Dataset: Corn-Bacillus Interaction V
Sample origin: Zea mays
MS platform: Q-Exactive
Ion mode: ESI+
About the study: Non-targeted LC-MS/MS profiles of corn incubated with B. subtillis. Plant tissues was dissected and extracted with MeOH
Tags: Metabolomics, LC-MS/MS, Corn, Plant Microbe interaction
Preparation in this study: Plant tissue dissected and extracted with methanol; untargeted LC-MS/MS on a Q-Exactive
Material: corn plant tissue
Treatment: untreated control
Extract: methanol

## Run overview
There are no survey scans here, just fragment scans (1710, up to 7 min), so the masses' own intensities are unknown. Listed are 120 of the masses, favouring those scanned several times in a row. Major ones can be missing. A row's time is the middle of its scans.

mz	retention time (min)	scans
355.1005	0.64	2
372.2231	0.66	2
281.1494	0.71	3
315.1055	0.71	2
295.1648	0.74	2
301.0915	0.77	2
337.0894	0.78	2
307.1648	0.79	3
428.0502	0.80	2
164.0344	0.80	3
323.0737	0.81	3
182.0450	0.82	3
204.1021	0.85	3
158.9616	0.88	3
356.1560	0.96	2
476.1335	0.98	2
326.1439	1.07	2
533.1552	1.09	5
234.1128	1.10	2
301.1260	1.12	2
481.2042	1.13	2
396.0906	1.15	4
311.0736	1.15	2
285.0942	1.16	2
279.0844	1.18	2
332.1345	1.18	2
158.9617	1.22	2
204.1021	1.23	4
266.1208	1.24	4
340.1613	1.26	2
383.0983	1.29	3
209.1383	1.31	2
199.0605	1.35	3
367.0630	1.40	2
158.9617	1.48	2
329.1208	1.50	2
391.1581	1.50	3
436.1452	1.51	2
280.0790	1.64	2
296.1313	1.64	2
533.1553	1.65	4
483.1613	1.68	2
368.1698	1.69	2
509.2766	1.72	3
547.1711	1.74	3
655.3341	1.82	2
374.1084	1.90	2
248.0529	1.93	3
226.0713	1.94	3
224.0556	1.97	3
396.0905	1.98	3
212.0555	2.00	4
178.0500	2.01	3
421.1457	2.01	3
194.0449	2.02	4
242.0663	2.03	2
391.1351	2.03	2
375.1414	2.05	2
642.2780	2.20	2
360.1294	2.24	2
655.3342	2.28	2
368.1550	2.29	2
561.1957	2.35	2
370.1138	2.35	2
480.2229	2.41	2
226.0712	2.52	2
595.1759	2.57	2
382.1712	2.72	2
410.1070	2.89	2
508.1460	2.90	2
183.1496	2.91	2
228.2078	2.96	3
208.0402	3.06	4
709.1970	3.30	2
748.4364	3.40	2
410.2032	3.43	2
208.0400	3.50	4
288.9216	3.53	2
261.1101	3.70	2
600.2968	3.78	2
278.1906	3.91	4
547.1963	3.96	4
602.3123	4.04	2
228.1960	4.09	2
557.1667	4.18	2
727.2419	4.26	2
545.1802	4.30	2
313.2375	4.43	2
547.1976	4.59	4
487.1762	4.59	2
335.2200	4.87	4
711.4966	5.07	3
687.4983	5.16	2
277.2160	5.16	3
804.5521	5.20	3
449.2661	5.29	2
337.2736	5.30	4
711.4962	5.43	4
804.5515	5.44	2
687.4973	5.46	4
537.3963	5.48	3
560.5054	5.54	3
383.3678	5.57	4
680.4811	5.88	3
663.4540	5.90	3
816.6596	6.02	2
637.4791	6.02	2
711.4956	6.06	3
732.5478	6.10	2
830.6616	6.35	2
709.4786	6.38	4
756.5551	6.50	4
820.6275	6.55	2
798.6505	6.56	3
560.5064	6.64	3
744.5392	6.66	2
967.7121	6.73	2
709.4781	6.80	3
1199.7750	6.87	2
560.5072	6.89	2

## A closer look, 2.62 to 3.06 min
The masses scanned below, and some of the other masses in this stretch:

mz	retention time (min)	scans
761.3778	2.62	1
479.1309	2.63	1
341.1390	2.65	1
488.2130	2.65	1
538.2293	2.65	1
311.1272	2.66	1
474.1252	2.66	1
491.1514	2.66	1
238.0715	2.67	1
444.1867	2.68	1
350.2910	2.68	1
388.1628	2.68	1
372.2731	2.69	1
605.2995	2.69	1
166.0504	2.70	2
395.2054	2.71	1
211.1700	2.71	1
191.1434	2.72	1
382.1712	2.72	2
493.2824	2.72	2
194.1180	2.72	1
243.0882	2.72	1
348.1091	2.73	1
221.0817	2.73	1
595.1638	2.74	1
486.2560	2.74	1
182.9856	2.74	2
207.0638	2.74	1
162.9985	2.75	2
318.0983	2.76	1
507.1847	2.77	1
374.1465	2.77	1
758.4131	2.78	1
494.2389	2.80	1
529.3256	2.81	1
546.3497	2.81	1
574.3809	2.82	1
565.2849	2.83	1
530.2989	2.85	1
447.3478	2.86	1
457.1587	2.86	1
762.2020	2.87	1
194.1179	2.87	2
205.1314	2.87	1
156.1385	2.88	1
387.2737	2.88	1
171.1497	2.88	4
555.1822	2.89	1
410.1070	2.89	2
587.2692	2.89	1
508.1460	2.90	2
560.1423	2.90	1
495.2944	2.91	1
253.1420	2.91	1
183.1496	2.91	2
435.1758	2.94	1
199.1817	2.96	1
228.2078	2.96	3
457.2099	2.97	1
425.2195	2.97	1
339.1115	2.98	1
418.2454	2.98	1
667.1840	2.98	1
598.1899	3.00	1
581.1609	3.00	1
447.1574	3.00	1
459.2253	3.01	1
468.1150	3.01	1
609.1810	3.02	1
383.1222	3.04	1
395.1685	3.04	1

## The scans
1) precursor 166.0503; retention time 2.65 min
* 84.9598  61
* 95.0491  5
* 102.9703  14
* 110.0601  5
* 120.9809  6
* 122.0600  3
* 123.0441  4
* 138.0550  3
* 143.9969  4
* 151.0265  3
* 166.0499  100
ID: Likely calcium adduct ion: CaC2H12N3O3+.

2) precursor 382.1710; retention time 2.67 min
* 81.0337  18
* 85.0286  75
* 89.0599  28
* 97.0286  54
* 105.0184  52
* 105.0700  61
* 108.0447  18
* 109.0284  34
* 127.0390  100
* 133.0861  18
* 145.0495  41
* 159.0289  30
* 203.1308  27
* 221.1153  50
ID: Composition C15H28NO10+; not identified further.

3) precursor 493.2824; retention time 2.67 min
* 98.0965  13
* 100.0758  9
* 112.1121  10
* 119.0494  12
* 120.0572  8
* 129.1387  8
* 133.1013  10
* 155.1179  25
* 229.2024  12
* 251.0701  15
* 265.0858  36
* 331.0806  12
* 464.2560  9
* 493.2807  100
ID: Tentatively O=C1C2c3cc(ccc3OC2c2ccc(O)cc2)C2CC(O)=NCCCN1CCCCNCCCN2 or a related isomer (C28H36N4O4, [M+H]+).
Ranked candidates for C28H36N4O4 [M+H]+: 35% O=C1C2c3cc(ccc3OC2c2ccc(O)cc2)C2CC(O)=NCCCN1CCCCNCCCN2; 12% O=C1CC2NCCCNCCCCN(CCCN1)C(=O)C=Cc1ccc(O)c(c1)Oc1ccc2cc1; 11% O=C1CC2NCCCNCCCCN(CCCN1)C(=O)C1c3c(cccc32)OC1c1ccc(O)cc1; 6% O=C1CC2NCCCCNCCCN(CCCN1)C(=O)C1c3cc2ccc3OC1c1ccc(O)cc1; 36% other

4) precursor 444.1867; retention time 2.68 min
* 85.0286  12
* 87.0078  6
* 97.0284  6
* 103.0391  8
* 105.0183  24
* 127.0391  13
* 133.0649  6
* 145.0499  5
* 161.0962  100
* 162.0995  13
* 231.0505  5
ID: C20H30NO10+; most likely C20H26O10 as [M+NH4]+. No structure assigned.

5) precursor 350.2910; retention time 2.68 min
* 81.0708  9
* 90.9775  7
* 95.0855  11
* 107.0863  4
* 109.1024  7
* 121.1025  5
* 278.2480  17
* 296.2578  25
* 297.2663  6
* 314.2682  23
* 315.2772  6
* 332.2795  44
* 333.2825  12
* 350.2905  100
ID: C18H40NO5+; most likely C18H39NO5 as [M+H]+. No structure assigned.

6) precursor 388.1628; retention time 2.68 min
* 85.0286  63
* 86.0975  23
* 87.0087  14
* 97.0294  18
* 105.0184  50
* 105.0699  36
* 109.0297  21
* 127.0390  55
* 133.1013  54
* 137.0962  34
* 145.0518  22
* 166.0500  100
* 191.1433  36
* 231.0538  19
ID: Composition C17H26NO9+; not identified further.

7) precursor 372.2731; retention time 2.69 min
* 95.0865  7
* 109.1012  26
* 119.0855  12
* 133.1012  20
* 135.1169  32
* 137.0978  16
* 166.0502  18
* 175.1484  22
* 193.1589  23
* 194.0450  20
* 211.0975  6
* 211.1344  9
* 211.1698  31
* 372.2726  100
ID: Appears at about the same time as scan 5, and the two masses fit one molecule, C18H39NO5, as [M+H]+ there and [M+Na]+ here. So this ion is probably C18H39NNaO5+.

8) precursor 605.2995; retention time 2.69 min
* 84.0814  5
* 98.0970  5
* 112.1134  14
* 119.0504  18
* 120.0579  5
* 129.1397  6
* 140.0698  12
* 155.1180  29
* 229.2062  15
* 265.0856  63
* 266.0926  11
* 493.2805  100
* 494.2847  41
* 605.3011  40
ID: Fragments with one fitting formula: 155.1180 C8H15N2O+, 98.0970 C6H12N+, 84.0814 C5H10N+.

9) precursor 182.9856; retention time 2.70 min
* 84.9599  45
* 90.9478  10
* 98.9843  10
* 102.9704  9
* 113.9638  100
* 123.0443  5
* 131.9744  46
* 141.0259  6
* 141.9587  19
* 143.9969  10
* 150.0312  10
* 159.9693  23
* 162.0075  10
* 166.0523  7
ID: Likely inorganic or metal-containing ion.

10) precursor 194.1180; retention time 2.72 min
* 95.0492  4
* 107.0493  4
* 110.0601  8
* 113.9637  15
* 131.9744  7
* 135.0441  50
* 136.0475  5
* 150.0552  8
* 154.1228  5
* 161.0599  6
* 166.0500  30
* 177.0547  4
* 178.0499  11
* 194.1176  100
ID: Neutral losses: C3H9N to 135.0441. C11H16NO2+; most likely C11H15NO2 as [M+H]+. No structure assigned.

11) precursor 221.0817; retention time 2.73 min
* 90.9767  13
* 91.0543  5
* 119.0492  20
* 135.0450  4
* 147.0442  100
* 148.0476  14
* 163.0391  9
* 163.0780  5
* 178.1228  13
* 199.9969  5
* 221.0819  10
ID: Ranked ion formulas (unconfirmed): C12H13O4+, score 0.49.

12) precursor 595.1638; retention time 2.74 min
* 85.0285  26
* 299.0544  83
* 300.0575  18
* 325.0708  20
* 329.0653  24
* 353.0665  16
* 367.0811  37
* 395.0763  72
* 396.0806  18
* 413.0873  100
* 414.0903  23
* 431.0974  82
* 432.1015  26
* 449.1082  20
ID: Composition C27H31O15+; not identified further.

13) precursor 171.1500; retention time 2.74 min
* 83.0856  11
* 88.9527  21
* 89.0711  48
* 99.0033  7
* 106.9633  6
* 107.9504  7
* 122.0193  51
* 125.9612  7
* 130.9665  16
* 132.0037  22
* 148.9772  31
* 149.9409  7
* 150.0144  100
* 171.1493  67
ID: Ion formula probably C9H19N2O+. May be an in-source fragment. Much of the strong signal is not assigned to this ion.

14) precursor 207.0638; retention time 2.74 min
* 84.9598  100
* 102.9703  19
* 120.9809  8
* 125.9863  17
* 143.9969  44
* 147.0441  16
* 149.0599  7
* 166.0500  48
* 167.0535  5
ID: Likely calcium adduct ion: CaC5H15N2O4+.

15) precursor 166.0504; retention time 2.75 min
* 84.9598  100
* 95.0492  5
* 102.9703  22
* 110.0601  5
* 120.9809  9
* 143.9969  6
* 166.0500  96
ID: Likely calcium adduct ion: CaC2H12N3O3+.

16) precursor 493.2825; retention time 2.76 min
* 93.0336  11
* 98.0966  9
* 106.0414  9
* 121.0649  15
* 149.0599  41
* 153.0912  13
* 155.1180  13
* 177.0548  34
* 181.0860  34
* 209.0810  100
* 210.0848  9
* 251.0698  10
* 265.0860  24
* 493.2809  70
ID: C28H37N4O4+; most likely C28H36N4O4 as [M+H]+. No structure assigned. This scan alone may not settle the call.
Ranked candidates for C28H36N4O4 [M+H]+: 28% O=C1C2c3cc(ccc3OC2c2ccc(O)cc2)C2CC(O)=NCCCN1CCCCNCCCN2; 10% O=C1CC2NCCCNCCCCN(CCCN1)C(=O)C=Cc1ccc(O)c(c1)Oc1ccc2cc1; 9% O=C1CC2NCCCNCCCCN(CCCN1)C(=O)C1c3c(cccc32)OC1c1ccc(O)cc1; 5% O=C1CC2NCCCCNCCCN(CCCN1)C(=O)C1c3cc2ccc3OC1c1ccc(O)cc1; 48% other

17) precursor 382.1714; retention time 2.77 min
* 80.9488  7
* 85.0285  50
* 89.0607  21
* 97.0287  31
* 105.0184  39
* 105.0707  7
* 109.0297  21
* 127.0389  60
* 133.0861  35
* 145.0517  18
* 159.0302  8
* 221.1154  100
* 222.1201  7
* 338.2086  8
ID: C15H28NO10+; most likely C15H24O10 as [M+NH4]+. No structure assigned.

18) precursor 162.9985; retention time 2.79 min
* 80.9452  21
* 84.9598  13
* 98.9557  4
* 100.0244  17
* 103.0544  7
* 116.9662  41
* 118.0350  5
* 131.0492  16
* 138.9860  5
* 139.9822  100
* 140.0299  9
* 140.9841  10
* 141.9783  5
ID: Likely inorganic or metal-containing ion.

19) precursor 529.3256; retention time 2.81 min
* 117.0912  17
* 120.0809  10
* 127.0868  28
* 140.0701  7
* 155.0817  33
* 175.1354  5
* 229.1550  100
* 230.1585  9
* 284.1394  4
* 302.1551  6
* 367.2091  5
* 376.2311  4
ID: Fragments with one fitting formula: 155.0817 C7H11N2O2+, 127.0868 C6H11N2O+, 120.0809 C8H10N+, 117.0912 C6H13O2+.

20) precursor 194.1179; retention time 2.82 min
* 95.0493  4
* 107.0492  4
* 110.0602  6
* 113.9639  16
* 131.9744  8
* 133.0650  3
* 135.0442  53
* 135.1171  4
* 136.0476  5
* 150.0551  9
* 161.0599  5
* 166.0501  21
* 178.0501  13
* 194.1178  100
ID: Neutral losses: C3H9N to 135.0442. C11H16NO2+; most likely C11H15NO2 as [M+H]+. No structure assigned.

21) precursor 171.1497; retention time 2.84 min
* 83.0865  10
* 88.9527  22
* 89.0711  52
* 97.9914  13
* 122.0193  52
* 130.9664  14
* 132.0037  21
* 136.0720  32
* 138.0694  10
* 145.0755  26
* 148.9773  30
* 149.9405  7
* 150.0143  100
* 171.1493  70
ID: Ion formula probably C9H19N2O+. This spectrum alone may not be enough to confirm it. Much of the strong signal is not assigned to this ion.

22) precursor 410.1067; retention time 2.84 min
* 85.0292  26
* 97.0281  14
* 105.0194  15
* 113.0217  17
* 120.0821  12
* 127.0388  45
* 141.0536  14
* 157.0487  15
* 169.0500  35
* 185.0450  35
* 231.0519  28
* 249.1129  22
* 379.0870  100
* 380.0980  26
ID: Fragments with one fitting formula: 85.0292 C4H5O2+.

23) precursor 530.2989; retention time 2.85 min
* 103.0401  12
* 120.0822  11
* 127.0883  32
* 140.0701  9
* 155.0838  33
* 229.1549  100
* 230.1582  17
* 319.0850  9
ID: Composition C27H40N5O6+; not identified further. This scan alone may not settle the call.

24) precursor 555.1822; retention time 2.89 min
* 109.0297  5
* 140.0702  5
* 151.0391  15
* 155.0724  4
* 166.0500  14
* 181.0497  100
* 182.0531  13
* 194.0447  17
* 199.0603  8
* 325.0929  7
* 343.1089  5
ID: Ion formula probably C24H31N2O13+. Another ion of the same compound would help confirm this.

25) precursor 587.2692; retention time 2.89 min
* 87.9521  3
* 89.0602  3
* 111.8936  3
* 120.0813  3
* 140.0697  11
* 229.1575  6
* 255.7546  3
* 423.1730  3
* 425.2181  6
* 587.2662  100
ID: Neutral losses: C6H10O5 to 425.2181. Fragments with one fitting formula: 120.0813 C8H10N+, 89.0602 C4H9O2+. Possible markers: 120.0813 (phenylalanine immonium), 89.0602 (polyethylene glycol unit).

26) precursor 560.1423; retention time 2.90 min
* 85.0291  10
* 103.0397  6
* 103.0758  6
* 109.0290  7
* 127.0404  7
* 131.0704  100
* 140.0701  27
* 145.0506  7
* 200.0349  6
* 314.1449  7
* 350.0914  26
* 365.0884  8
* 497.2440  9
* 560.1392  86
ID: Fragments with one fitting formula: 131.0704 C6H11O3+, 109.0290 C6H5O2+, 103.0758 C5H11O2+, 103.0397 C4H7O3+, 85.0291 C4H5O2+.

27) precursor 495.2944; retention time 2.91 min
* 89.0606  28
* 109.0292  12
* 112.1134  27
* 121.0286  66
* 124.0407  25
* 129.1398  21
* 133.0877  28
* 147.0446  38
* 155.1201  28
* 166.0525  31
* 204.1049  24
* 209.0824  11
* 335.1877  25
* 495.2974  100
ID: Fragments with one fitting formula: 109.0292 C6H5O2+.

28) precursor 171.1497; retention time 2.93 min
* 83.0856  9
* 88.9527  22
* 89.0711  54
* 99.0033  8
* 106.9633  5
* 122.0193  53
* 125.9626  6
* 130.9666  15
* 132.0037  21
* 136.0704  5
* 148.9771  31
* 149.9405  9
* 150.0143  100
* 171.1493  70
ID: Ion formula probably C9H19N2O+. This spectrum alone may not be enough to confirm it. Much of the strong signal is not assigned to this ion.

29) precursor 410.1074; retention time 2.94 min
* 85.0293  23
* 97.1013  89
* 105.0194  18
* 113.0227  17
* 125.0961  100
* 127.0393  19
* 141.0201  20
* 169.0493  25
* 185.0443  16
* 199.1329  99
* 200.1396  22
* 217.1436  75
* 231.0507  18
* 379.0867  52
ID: Fragments with one fitting formula: 127.0393 C6H7O3+, 125.0961 C8H13O+, 113.0227 C5H5O3+, 97.1013 C7H13+.

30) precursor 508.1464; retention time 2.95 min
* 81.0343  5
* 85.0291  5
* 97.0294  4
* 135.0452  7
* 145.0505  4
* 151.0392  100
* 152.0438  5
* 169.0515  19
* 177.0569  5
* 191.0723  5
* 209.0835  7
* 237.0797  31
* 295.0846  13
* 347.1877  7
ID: C23H26NO12+; most likely C23H25NO12 as [M+H]+. No structure assigned.
Ranked candidates for C23H25NO12 [M+H]+: 9% COc1cc(C(=O)OCC2OC(Oc3ccccc3C(=O)NCC(=O)O)C(O)C(O)C2O)ccc1O (in silico); 4% COc1cc(C(=O)OCC2OC(Oc3cccc(C(=O)NCC(=O)O)c3)C(O)C(O)C2O)ccc1O (in silico); 87% other

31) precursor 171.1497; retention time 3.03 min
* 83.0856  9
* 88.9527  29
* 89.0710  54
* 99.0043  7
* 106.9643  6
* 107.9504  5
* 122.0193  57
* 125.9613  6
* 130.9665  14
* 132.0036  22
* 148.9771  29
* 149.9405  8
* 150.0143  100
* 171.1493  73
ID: Ion formula probably C9H19N2O+. This spectrum alone may not be enough to confirm it. Much of the strong signal is not assigned to this ion.

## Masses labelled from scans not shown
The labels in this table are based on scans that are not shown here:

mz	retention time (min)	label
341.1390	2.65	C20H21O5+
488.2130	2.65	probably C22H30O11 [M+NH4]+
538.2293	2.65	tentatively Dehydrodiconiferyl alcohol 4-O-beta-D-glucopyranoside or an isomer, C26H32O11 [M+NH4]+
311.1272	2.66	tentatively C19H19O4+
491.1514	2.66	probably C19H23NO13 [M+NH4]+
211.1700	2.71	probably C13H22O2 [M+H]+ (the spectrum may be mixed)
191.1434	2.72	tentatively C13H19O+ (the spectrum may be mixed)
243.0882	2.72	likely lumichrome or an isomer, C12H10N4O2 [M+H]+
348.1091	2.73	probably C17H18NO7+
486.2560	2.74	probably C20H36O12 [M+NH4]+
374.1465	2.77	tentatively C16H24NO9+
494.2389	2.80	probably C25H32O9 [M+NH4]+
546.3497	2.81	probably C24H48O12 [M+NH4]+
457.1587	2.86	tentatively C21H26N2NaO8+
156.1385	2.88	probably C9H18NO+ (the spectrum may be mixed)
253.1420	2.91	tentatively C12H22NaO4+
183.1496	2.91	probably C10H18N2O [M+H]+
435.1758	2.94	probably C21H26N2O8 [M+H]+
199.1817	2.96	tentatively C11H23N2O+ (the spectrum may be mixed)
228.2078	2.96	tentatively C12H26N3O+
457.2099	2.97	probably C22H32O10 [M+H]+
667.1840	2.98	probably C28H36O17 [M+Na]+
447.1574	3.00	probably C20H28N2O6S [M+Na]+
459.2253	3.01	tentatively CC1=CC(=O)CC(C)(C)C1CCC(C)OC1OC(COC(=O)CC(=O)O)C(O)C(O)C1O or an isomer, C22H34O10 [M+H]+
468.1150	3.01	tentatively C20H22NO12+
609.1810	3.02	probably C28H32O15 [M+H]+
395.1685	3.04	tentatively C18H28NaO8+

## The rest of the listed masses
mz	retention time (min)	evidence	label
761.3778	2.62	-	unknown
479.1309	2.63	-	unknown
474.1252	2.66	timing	probably [M+H]+ of the molecule that gives 491.1514 (C19H23NO13)
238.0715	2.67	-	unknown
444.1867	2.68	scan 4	probably C20H26O10 [M+NH4]+
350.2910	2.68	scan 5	probably C18H39NO5 [M+H]+
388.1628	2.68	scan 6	C17H26NO9+
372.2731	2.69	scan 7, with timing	probably [M+Na]+ of the molecule that gives 350.2910 (C18H39NO5)
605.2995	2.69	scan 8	unknown
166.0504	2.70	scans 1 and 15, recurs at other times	probably a calcium adduct ion (perhaps background, or a peak's tail)
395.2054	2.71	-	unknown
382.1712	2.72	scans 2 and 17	probably C15H24O10 [M+NH4]+
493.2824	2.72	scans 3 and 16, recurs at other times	tentatively O=C1C2c3cc(ccc3OC2c2ccc(O)cc2)C2CC(O)=NCCCN1CCCCNCCCN2 or an isomer, C28H36N4O4 [M+H]+ (perhaps background, or a peak's tail)
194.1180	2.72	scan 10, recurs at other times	probably C11H15NO2 [M+H]+ (perhaps background, or a peak's tail)
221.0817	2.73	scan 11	unknown
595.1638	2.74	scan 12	C27H31O15+
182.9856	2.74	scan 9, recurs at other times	probably an inorganic or metal-containing ion (perhaps background, or a peak's tail)
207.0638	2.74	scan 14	probably a calcium adduct ion
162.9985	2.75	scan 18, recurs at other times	probably an inorganic or metal-containing ion (perhaps background, or a peak's tail)
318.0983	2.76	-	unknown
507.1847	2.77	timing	probably [M+K]+ of the molecule that gives 486.2560 (C20H36O12)
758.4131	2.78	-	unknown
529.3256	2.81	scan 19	unknown
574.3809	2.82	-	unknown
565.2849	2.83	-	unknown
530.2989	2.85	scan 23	probably C27H40N5O6+
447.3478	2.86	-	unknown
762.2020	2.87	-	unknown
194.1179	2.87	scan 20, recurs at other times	probably C11H15NO2 [M+H]+ (perhaps background, or a peak's tail)
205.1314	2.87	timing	probably [M+Na]+ of the molecule that gives 183.1496 (C10H18N2O)
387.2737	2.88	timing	probably [2M+Na]+ of the molecule that gives 183.1496 (C10H18N2O)
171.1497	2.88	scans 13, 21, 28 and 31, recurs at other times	tentatively C9H19N2O+ (the spectrum may be mixed) (perhaps background, or a peak's tail)
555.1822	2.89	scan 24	tentatively C24H31N2O13+
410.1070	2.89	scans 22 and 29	unknown
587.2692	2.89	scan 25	unknown
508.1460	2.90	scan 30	probably C23H25NO12 [M+H]+
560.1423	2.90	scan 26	unknown
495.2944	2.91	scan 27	unknown
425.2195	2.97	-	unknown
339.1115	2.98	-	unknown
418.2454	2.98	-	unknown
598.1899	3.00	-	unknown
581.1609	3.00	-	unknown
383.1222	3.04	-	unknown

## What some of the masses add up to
- At 2.66 min, 2 masses probably come from one molecule, C19H23NO13: 491.1514 [M+NH4]+ and 474.1252 [M+H]+.
- At 2.68 min, 2 masses probably come from one molecule, C18H39NO5: 350.2910 [M+H]+ and 372.2731 [M+Na]+.
- At 2.74 min, 2 masses probably come from one molecule, C20H36O12: 486.2560 [M+NH4]+ and 507.1847 [M+K]+.
- At 2.91 min, 3 masses probably come from one molecule, C10H18N2O: 183.1496 [M+H]+, 205.1314 [M+Na]+ and 387.2737 [2M+Na]+.